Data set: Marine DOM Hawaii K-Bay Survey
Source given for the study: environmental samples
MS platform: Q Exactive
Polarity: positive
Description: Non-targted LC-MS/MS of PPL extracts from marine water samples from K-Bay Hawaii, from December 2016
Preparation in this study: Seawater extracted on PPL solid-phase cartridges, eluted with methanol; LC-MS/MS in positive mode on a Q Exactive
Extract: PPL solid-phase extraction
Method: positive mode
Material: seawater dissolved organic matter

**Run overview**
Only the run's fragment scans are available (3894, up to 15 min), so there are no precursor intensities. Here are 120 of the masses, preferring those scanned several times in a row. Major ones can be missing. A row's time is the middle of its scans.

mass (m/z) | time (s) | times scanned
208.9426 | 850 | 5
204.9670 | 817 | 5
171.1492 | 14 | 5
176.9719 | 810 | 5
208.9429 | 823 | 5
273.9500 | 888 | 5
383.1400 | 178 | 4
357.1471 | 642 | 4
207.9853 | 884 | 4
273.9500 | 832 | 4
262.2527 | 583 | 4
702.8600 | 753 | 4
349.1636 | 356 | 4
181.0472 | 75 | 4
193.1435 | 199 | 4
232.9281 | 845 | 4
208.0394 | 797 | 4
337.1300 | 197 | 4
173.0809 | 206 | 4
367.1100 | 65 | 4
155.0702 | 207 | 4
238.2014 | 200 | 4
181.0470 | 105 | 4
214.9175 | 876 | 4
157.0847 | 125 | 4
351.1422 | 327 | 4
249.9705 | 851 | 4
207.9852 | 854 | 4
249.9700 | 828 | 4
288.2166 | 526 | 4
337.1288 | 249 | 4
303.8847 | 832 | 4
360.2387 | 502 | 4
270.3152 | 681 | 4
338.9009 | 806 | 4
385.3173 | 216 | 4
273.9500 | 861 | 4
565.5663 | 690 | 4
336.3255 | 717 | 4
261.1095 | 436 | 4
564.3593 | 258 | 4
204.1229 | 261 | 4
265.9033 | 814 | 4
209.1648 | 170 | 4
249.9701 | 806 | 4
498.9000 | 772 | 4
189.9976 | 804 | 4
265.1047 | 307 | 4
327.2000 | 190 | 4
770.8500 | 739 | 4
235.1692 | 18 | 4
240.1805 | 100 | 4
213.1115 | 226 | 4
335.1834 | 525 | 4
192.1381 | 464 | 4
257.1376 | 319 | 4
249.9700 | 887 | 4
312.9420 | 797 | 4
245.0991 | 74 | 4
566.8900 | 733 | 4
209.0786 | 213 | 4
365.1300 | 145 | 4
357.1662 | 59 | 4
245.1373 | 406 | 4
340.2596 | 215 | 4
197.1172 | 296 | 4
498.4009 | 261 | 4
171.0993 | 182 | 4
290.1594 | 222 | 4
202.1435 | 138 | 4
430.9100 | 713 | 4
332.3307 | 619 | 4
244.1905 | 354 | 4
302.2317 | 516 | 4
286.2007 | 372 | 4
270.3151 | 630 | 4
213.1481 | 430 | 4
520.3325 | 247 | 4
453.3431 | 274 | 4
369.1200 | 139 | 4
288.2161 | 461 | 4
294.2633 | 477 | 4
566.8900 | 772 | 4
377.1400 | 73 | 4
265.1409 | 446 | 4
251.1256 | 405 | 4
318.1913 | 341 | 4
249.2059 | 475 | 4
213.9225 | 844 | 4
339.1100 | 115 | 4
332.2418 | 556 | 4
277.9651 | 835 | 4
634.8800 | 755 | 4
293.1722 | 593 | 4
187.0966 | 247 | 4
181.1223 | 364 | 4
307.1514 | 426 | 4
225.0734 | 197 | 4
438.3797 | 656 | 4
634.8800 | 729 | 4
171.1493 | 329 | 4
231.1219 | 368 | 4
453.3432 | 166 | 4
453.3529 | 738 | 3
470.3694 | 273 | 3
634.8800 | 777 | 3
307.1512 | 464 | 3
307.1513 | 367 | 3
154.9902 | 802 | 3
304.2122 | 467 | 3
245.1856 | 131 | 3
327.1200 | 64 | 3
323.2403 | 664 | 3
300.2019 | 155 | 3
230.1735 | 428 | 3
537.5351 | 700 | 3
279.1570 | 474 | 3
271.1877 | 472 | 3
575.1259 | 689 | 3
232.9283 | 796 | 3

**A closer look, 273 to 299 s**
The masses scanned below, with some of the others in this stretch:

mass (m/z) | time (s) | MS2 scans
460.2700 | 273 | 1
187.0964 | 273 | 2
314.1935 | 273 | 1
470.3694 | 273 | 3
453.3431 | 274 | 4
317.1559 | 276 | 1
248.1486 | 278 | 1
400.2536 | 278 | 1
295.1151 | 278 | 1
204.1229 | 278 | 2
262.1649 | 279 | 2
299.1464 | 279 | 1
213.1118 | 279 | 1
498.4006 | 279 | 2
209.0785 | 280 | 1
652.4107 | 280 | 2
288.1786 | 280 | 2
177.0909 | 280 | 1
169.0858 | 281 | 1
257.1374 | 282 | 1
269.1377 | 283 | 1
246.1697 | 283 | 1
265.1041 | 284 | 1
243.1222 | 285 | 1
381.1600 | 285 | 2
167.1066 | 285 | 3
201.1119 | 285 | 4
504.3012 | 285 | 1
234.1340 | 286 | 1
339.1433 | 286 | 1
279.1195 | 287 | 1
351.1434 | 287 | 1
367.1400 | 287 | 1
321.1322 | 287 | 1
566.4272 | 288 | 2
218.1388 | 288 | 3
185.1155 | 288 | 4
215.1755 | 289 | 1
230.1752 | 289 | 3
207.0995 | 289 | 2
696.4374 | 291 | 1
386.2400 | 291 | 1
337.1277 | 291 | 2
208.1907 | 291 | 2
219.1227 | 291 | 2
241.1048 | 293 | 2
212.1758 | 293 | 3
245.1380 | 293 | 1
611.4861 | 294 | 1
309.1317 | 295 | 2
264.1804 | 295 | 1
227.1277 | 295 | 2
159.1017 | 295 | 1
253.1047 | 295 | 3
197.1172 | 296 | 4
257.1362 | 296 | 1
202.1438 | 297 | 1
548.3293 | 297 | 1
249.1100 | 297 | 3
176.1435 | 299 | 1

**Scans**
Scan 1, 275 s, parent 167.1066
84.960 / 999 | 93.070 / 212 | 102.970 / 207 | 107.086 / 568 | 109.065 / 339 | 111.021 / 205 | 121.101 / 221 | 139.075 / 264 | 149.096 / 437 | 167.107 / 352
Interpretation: The ion is C10H15O2+.
Peak assignments: 93.070: C7H9+ (loss of C3H6O2); 107.086: C8H11+ (loss of C2H4O2); 109.065: C7H9O+ (loss of C3H6O); 121.101: C9H13+ (loss of CH2O2); 139.075: C8H11O2+ (loss of C2H4); 149.096: C10H13O+ (loss of H2O); 167.107: C10H15O2+ (precursor)

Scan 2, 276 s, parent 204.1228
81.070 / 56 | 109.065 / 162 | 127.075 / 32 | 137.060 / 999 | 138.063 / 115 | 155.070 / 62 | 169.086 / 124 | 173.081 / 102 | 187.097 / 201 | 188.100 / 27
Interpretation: The ion is C9H18NO4+.
Peak assignments: 81.070: C6H9+; 109.065: C7H9O+; 137.060: C8H9O2+; 155.070: C8H11O3+; 169.086: C9H13O3+ (loss of H2O + NH3); 173.081: C8H13O4+ (loss of CH5N); 187.097: C9H15O4+ (loss of NH3)

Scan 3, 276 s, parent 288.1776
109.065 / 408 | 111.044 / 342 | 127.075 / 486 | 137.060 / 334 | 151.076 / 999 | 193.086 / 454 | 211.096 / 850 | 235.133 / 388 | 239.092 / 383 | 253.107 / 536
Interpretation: Not annotated.

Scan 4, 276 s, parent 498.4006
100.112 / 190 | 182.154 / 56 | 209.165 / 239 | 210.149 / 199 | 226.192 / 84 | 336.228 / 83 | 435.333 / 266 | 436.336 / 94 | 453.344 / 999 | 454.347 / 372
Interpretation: Best ion formula, uncertain: C25H56NO8+. This spectrum alone may not be enough to confirm it.
Peak assignments: 182.154: C11H20NO+; 210.149: C12H20NO2+; 435.333: C23H47O7+; 453.344: C23H49O8+ (loss of C2H7N)
Ranked candidates for C25H52O8 [M+NH4]+: CCCCCCCCCCCOCCOCCOCCOCCOCCOCCOCCO (41%); none of these (59%)

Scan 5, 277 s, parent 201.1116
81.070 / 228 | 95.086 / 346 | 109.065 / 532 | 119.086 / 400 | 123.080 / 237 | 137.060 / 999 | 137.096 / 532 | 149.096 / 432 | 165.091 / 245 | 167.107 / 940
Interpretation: The ion is C10H17O4+.
Peak assignments: 81.070: C6H9+; 95.086: C7H11+; 109.065: C7H9O+ (loss of C3H8O3); 119.086: C9H11+; 123.080: C8H11O+ (loss of C2H6O3); 137.060: C8H9O2+; 137.096: C9H13O+ (loss of CH2O2 + H2O); 165.091: C10H13O2+ (loss of 2 H2O)

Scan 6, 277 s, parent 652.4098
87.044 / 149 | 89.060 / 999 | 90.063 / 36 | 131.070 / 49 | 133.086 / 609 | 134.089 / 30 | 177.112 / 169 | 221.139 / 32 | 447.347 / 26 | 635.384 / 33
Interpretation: Level 3: C28H58O15 | [M+NH4]+ | HO-PEG14-OH or isomer | OCCOCCOCCOCCOCCOCCOCCOCCOCCOCCOCCOCCOCCOCCO.
Peak assignments: 87.044: C4H7O2+; 89.060: C4H9O2+; 131.070: C6H11O3+; 133.086: C6H13O3+; 177.112: C8H17O4+; 221.139: C10H21O5+

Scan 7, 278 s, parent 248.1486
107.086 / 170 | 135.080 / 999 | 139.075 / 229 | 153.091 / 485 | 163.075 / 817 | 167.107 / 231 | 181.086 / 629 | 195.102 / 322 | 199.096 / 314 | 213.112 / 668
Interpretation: C11H22NO5+; most likely C11H18O5 as [M+NH4]+. No structure assigned.
Peak assignments: 107.086: C8H11+; 135.080: C9H11O+; 139.075: C8H11O2+; 153.091: C9H13O2+; 163.075: C10H11O2+; 167.107: C10H15O2+; 181.086: C10H13O3+; 195.102: C11H15O3+ (loss of 2 H2O + NH3); 199.096: C10H15O4+; 213.112: C11H17O4+ (loss of H2O + NH3)

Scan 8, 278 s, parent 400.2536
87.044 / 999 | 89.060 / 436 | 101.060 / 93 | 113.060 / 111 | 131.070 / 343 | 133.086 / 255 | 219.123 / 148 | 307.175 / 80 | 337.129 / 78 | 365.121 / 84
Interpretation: C17H38NO9+; most likely C17H34O9 as [M+NH4]+. No structure assigned.
Peak assignments: 87.044: C4H7O2+; 89.060: C4H9O2+; 101.060: C5H9O2+; 113.060: C6H9O2+; 131.070: C6H11O3+; 133.086: C6H13O3+; 219.123: C10H19O5+; 307.175: C14H27O7+

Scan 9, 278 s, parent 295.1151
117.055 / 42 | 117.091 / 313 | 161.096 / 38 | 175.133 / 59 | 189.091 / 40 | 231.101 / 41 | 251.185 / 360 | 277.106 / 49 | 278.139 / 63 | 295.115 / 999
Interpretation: Precursor loses H2O to 277.106. By mass alone: 117.055 C5H9O3+.

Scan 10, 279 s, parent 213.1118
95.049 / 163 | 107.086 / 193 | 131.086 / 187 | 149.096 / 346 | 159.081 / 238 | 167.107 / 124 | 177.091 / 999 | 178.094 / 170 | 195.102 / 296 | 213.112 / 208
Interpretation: Appears at about the same time as scan 7, and together they fit one molecule, C11H18O5, as [M+NH4]+ there and [M+H-H2O]+ here. So this ion is probably C11H17O4+.
Peak assignments: 95.049: C6H7O+; 107.086: C8H11+; 131.086: C10H11+; 149.096: C10H13O+ (loss of CH2O2 + H2O); 159.081: C11H11O+ (loss of 3 H2O); 167.107: C10H15O2+ (loss of CH2O2); 177.091: C11H13O2+ (loss of 2 H2O); 195.102: C11H15O3+ (loss of H2O); 213.112: C11H17O4+ (precursor)

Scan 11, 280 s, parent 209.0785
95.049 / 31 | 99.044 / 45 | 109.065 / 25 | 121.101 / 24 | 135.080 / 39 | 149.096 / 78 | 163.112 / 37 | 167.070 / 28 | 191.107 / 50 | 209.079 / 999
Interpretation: Best ion formula, uncertain: C9H14NaO4+.
Peak assignments: 95.049: C6H7O+; 99.044: C5H7O2+; 109.065: C7H9O+; 135.080: C9H11O+; 167.070: C9H11O3+; 209.079: C9H14NaO4+ (precursor)

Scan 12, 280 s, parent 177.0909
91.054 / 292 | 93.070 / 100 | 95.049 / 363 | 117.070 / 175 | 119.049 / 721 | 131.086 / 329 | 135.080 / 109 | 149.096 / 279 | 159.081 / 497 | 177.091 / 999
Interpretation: The ion is C11H13O2+.
Peak assignments: 91.054: C7H7+ (loss of C4H6O2); 93.070: C7H9+ (loss of C4H4O2); 95.049: C6H7O+ (loss of C5H6O); 117.070: C9H9+ (loss of C2H4O2); 119.049: C8H7O+ (loss of C3H6O); 131.086: C10H11+ (loss of CH2O2); 135.080: C9H11O+ (loss of C2H2O); 149.096: C10H13O+ (loss of CO); 159.081: C11H11O+ (loss of H2O); 177.091: C11H13O2+ (precursor)

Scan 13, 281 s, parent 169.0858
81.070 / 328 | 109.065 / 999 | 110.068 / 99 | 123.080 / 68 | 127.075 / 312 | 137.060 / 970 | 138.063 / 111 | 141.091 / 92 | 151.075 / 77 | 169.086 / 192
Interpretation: The ion is C9H13O3+.
Peak assignments: 81.070: C6H9+ (loss of C3H4O3); 109.065: C7H9O+ (loss of C2H4O2); 123.080: C8H11O+ (loss of CH2O2); 127.075: C7H11O2+ (loss of C2H2O); 137.060: C8H9O2+ (loss of CH4O); 141.091: C8H13O2+ (loss of CO); 151.075: C9H11O2+ (loss of H2O); 169.086: C9H13O3+ (precursor)

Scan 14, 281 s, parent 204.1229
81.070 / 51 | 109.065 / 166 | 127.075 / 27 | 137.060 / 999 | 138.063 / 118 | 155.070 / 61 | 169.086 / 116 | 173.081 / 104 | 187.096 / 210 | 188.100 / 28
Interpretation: The ion is C9H18NO4+.
Peak assignments: 81.070: C6H9+; 109.065: C7H9O+; 137.060: C8H9O2+; 155.070: C8H11O3+; 169.086: C9H13O3+ (loss of H2O + NH3); 173.081: C8H13O4+ (loss of CH5N); 187.096: C9H15O4+ (loss of NH3)

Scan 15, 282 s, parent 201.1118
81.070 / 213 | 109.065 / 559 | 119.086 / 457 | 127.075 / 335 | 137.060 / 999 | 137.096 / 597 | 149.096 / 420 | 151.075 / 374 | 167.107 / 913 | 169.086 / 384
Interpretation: The ion is C10H17O4+.
Peak assignments: 81.070: C6H9+; 109.065: C7H9O+ (loss of C3H8O3); 119.086: C9H11+; 127.075: C7H11O2+ (loss of C3H6O2); 137.060: C8H9O2+; 137.096: C9H13O+ (loss of CH2O2 + H2O); 151.075: C9H11O2+; 169.086: C9H13O3+ (loss of CH4O)

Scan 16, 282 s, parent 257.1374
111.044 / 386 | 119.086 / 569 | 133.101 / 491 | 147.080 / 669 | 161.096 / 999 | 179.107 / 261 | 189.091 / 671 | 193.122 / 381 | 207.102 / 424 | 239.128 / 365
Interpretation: The ion is C13H21O5+.
Peak assignments: 111.044: C6H7O2+; 119.086: C9H11+; 133.101: C10H13+; 147.080: C10H11O+; 161.096: C11H13O+; 179.107: C11H15O2+ (loss of C2H6O3); 189.091: C12H13O2+; 193.122: C12H17O2+ (loss of CH2O2 + H2O); 207.102: C12H15O3+; 239.128: C13H19O4+ (loss of H2O)

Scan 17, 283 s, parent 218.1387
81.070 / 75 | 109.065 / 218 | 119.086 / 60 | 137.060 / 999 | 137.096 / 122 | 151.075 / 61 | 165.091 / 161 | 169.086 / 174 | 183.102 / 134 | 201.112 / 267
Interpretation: The ion is C10H20NO4+.
Peak assignments: 81.070: C6H9+; 109.065: C7H9O+; 119.086: C9H11+; 137.060: C8H9O2+; 137.096: C9H13O+; 151.075: C9H11O2+; 165.091: C10H13O2+ (loss of 2 H2O + NH3); 169.086: C9H13O3+; 183.102: C10H15O3+ (loss of H2O + NH3); 201.112: C10H17O4+ (loss of NH3)

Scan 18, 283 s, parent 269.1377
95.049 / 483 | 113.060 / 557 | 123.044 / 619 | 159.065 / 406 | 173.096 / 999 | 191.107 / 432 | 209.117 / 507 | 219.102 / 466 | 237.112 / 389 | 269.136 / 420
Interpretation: The ion is C14H21O5+.
Peak assignments: 95.049: C6H7O+; 113.060: C6H9O2+; 123.044: C7H7O2+; 159.065: C7H11O4+; 173.096: C12H13O+; 191.107: C12H15O2+ (loss of C2H6O3); 209.117: C12H17O3+ (loss of C2H4O2); 219.102: C13H15O3+; 237.112: C13H17O4+ (loss of CH4O); 269.136: C14H21O5+ (precursor)

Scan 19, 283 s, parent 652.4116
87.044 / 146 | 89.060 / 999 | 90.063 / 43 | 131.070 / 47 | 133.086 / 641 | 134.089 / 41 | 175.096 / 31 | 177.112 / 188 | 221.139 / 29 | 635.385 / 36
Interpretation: Tentative: HO-PEG14-OH (C28H58O15, [M+NH4]+), OCCOCCOCCOCCOCCOCCOCCOCCOCCOCCOCCOCCOCCOCCO, or a close isomer.
Peak assignments: 87.044: C4H7O2+; 89.060: C4H9O2+; 131.070: C6H11O3+; 133.086: C6H13O3+; 175.096: C8H15O4+; 177.112: C8H17O4+; 221.139: C10H21O5+

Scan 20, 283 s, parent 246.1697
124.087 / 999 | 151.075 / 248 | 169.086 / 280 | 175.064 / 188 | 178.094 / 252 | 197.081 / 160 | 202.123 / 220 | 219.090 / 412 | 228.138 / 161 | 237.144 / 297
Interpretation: No confident match or formula.

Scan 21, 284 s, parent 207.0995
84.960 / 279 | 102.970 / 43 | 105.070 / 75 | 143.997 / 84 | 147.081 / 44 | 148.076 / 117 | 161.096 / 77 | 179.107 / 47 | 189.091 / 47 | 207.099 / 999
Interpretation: Best ion formula, uncertain: C10H16NaO3+. Another ion of the same compound would help confirm this.

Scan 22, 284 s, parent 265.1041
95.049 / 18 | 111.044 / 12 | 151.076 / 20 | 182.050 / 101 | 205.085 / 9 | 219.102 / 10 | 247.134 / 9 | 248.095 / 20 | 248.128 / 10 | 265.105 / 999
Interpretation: Best ion formula, uncertain: C12H18NaO5+. Another ion of the same compound would help confirm this.

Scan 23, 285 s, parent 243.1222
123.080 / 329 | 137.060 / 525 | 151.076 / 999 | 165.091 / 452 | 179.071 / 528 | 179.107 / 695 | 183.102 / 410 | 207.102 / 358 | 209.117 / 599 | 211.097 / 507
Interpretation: Formula C12H18O5 ([M+H]+), rings plus double bonds: 4. No structure assigned.
Peak assignments: 123.080: C8H11O+; 137.060: C8H9O2+; 151.076: C9H11O2+ (loss of C3H8O3); 165.091: C10H13O2+ (loss of C2H6O3); 179.071: C10H11O3+; 179.107: C11H15O2+ (loss of CH2O2 + H2O); 183.102: C10H15O3+ (loss of C2H4O2); 207.102: C12H15O3+ (loss of 2 H2O); 211.097: C11H15O4+ (loss of CH4O)

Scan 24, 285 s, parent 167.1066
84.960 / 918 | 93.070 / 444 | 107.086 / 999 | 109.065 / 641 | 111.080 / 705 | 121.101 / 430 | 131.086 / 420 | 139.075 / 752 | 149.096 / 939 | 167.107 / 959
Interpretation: The ion is C10H15O2+.
Peak assignments: 93.070: C7H9+ (loss of C3H6O2); 107.086: C8H11+ (loss of C2H4O2); 109.065: C7H9O+ (loss of C3H6O); 111.080: C7H11O+ (loss of C3H4O); 121.101: C9H13+ (loss of CH2O2); 131.086: C10H11+ (loss of 2 H2O); 139.075: C8H11O2+ (loss of C2H4); 149.096: C10H13O+ (loss of H2O); 167.107: C10H15O2+ (precursor)

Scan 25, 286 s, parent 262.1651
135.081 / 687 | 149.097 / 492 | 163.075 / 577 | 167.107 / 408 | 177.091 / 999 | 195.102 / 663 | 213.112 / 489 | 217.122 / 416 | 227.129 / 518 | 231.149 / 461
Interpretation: The ion is C12H24NO5+.
Peak assignments: 135.081: C9H11O+; 149.097: C10H13O+; 163.075: C10H11O2+; 167.107: C10H15O2+; 177.091: C11H13O2+; 195.102: C11H15O3+; 213.112: C11H17O4+; 227.129: C12H19O4+ (loss of H2O + NH3)

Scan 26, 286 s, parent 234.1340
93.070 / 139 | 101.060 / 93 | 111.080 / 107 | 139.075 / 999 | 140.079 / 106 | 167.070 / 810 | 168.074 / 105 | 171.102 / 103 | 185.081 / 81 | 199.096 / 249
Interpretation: C10H20NO5+; most likely C10H16O5 as [M+NH4]+. No structure assigned.
Peak assignments: 93.070: C7H9+; 101.060: C5H9O2+; 111.080: C7H11O+; 139.075: C8H11O2+; 167.070: C9H11O3+; 171.102: C9H15O3+ (loss of CH5NO2); 185.081: C9H13O4+; 199.096: C10H15O4+ (loss of H2O + NH3)

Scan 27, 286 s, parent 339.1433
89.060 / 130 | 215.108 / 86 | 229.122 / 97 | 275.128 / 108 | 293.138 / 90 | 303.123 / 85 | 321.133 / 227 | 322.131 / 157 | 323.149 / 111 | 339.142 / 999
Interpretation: C17H23O7+; most likely C17H22O7 as [M+H]+. No structure assigned.
Peak assignments: 89.060: C4H9O2+; 215.108: C14H15O2+; 229.122: C15H17O2+; 275.128: C16H19O4+ (loss of CH2O2 + H2O); 293.138: C16H21O5+ (loss of CH2O2); 303.123: C17H19O5+ (loss of 2 H2O); 321.133: C17H21O6+ (loss of H2O); 339.142: C17H23O7+ (precursor)

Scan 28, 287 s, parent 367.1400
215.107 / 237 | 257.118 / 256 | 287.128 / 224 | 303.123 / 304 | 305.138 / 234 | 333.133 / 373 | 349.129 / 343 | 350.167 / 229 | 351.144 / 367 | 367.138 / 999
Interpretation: Likely metal adduct ion.

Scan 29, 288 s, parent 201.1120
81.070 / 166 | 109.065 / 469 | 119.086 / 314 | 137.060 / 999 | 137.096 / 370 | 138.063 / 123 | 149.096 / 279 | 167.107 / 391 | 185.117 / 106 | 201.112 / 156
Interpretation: The ion is C10H17O4+.
Peak assignments: 81.070: C6H9+; 109.065: C7H9O+ (loss of C3H8O3); 119.086: C9H11+; 137.060: C8H9O2+; 137.096: C9H13O+ (loss of CH2O2 + H2O); 201.112: C10H17O4+ (precursor)

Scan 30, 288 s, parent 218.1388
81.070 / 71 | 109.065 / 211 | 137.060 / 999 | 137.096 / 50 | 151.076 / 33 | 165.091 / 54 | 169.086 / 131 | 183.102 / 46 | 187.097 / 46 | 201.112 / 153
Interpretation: The ion is C10H20NO4+. A better scan would help confirm this.
Peak assignments: 81.070: C6H9+; 109.065: C7H9O+; 137.060: C8H9O2+; 137.096: C9H13O+; 165.091: C10H13O2+ (loss of 2 H2O + NH3); 169.086: C9H13O3+; 183.102: C10H15O3+ (loss of H2O + NH3); 187.097: C9H15O4+ (loss of CH5N); 201.112: C10H17O4+ (loss of NH3)

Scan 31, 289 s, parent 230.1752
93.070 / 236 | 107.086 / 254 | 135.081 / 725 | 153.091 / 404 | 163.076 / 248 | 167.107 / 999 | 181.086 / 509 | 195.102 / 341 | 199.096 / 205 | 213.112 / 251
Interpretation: C12H24NO3+; most likely C12H20O3 as [M+NH4]+. No structure assigned.
Peak assignments: 93.070: C7H9+; 107.086: C8H11+; 135.081: C9H11O+; 153.091: C9H13O2+; 167.107: C10H15O2+

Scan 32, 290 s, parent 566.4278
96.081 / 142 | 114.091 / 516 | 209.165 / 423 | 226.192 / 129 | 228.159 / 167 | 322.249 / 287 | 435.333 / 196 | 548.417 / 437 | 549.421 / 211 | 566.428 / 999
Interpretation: [M+H]+ of C30H55N5O5; best candidate, uncertain: O=C1CCCCCNC(=O)CCCCCNC(=O)CCCCCNC(=O)CCCCCNC(=O)CCCCCN1.
Peak assignments: 96.081: C6H10N+; 114.091: C6H12NO+; 209.165: C12H21N2O+; 226.192: C12H24N3O+; 228.159: C12H22NO3+; 322.249: C18H32N3O2+; 435.333: C24H43N4O3+; 548.417: C30H54N5O4+ (loss of H2O); 566.428: C30H56N5O5+ (precursor)
Ranked candidates for C30H55N5O5 [M+H]+: O=C1CCCCCNC(=O)CCCCCNC(=O)CCCCCNC(=O)CCCCCNC(=O)CCCCCN1 (57%); none of these (43%)

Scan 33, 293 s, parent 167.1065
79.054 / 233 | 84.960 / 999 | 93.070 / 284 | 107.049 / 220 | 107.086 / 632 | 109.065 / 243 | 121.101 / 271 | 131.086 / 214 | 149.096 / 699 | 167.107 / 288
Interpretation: The ion is C10H15O2+.
Peak assignments: 79.054: C6H7+ (loss of C4H8O2); 93.070: C7H9+ (loss of C3H6O2); 107.049: C7H7O+ (loss of C3H8O); 107.086: C8H11+ (loss of C2H4O2); 109.065: C7H9O+ (loss of C3H6O); 121.101: C9H13+ (loss of CH2O2); 131.086: C10H11+ (loss of 2 H2O); 149.096: C10H13O+ (loss of H2O); 167.107: C10H15O2+ (precursor)

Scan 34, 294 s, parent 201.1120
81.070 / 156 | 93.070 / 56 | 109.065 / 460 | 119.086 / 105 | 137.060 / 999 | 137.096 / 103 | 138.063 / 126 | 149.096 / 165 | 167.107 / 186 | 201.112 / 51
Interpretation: The ion is C10H17O4+.
Peak assignments: 81.070: C6H9+; 93.070: C7H9+; 109.065: C7H9O+ (loss of C3H8O3); 119.086: C9H11+; 137.060: C8H9O2+; 137.096: C9H13O+ (loss of CH2O2 + H2O); 201.112: C10H17O4+ (precursor)

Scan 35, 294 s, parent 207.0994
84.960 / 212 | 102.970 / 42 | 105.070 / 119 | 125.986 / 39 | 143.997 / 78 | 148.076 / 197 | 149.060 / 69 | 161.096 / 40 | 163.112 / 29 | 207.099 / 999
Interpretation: The ion is C10H16NaO3+. Another ion of the same compound would help confirm this.

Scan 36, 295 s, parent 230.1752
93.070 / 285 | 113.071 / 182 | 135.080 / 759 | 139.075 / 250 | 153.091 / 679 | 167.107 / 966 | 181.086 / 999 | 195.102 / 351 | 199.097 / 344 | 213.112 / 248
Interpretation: C12H24NO3+; most likely C12H20O3 as [M+NH4]+. No structure assigned.
Peak assignments: 93.070: C7H9+; 135.080: C9H11O+; 153.091: C9H13O2+; 167.107: C10H15O2+

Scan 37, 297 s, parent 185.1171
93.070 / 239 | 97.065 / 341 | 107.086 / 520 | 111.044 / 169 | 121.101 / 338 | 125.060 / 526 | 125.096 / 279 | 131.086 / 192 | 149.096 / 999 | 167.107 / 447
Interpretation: The ion is C10H17O3+.
Peak assignments: 93.070: C7H9+ (loss of C3H8O3); 97.065: C6H9O+ (loss of C4H8O2); 107.086: C8H11+ (loss of C2H6O3); 111.044: C6H7O2+ (loss of C4H10O); 121.101: C9H13+ (loss of CH2O2 + H2O); 125.060: C7H9O2+ (loss of C3H8O); 125.096: C8H13O+ (loss of C2H4O2); 131.086: C10H11+ (loss of 3 H2O); 149.096: C10H13O+ (loss of 2 H2O); 167.107: C10H15O2+ (loss of H2O)

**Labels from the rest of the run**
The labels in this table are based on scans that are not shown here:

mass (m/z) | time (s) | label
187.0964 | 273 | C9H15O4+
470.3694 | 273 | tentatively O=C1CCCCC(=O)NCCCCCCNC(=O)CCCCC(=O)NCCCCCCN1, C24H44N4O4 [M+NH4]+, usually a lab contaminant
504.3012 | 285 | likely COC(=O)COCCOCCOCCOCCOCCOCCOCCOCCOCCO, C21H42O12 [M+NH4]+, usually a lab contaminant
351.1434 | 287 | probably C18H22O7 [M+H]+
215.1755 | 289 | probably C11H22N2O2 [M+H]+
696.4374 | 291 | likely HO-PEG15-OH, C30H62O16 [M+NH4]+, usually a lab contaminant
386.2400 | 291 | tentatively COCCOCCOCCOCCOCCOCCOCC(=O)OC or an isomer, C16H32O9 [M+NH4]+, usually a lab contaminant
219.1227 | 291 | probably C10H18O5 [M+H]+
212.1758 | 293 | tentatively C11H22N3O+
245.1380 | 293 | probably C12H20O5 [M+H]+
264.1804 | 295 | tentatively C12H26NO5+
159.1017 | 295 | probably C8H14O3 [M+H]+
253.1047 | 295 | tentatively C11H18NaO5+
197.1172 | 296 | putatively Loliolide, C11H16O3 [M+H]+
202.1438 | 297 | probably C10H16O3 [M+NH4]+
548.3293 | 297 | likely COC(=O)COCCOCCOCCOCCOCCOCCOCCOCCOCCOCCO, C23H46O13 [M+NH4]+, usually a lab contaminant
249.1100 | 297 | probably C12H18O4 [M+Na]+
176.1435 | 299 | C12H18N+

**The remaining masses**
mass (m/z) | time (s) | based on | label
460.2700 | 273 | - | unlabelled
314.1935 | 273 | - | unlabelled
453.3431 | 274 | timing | probably [M+H]+ of the molecule that gives 470.3694 (tentatively O=C1CCCCC(=O)NCCCCCCNC(=O)CCCCC(=O)NCCCCCCN1), usually a lab contaminant
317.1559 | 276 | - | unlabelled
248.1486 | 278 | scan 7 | probably C11H18O5 [M+NH4]+
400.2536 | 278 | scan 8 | probably C17H34O9 [M+NH4]+
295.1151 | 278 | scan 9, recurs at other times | unlabelled (perhaps background, or a peak's tail)
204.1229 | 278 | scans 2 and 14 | C9H18NO4+
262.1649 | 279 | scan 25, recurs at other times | C12H24NO5+ (perhaps background, or a peak's tail)
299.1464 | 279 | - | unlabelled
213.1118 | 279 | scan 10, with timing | probably [M+H-H2O]+ of the molecule that gives 248.1486 (C11H18O5)
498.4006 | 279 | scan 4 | tentatively C25H56NO8+
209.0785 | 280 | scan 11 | tentatively C9H14NaO4+
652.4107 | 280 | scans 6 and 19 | tentatively HO-PEG14-OH or an isomer, C28H58O15 [M+NH4]+, usually a lab contaminant
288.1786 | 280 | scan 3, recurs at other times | unlabelled (perhaps background, or a peak's tail)
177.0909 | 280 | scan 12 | C11H13O2+
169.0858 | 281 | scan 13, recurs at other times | C9H13O3+ (perhaps background, or a peak's tail)
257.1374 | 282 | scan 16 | C13H21O5+
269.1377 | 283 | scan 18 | C14H21O5+
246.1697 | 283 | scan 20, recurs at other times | unlabelled (perhaps background, or a peak's tail)
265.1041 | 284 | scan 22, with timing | probably [M+Na]+ of the molecule that gives 243.1222 (C12H18O5)
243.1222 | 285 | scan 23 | probably C12H18O5 [M+H]+
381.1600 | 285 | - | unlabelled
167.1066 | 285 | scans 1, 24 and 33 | C10H15O2+
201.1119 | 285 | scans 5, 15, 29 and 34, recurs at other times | C10H17O4+ (perhaps background, or a peak's tail)
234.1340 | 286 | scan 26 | probably C10H16O5 [M+NH4]+
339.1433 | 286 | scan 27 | probably C17H22O7 [M+H]+
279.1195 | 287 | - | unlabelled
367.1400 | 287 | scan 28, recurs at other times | probably a metal adduct ion (perhaps background, or a peak's tail)
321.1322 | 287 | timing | probably [M+H-H2O]+ of the molecule that gives 339.1433 (C17H22O7)
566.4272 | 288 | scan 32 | tentatively O=C1CCCCCNC(=O)CCCCCNC(=O)CCCCCNC(=O)CCCCCNC(=O)CCCCCN1, C30H55N5O5 [M+H]+, usually a lab contaminant
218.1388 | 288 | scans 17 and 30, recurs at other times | C10H20NO4+ (perhaps background, or a peak's tail)
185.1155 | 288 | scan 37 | C10H17O3+
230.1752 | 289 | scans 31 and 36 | probably C12H20O3 [M+NH4]+
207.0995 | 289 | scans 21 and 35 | tentatively C10H16NaO3+
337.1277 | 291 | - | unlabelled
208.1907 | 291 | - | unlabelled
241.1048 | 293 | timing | probably [M+Na]+ of the molecule that gives 219.1227 (C10H18O5)
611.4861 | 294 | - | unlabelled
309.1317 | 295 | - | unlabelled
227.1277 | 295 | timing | probably [M+H-H2O]+ of the molecule that gives 245.1380 (C12H20O5)
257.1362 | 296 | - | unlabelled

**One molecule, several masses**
- At 273 s, 2 masses probably come from one molecule, tentatively O=C1CCCCC(=O)NCCCCCCNC(=O)CCCCC(=O)NCCCCCCN1 (C24H44N4O4), usually a lab contaminant: 470.3694 [M+NH4]+ and 453.3431 [M+H]+.
- At 278 s, 2 masses probably come from one molecule, C11H18O5: 248.1486 [M+NH4]+ and 213.1118 [M+H-H2O]+.
- At 285 s, 2 masses probably come from one molecule, C12H18O5: 243.1222 [M+H]+ and 265.1041 [M+Na]+.
- At 286 s, 2 masses probably come from one molecule, C17H22O7: 339.1433 [M+H]+ and 321.1322 [M+H-H2O]+.
- At 291 s, 2 masses probably come from one molecule, C10H18O5: 219.1227 [M+H]+ and 241.1048 [M+Na]+.
- At 293 s, 2 masses probably come from one molecule, C12H20O5: 245.1380 [M+H]+ and 227.1277 [M+H-H2O]+.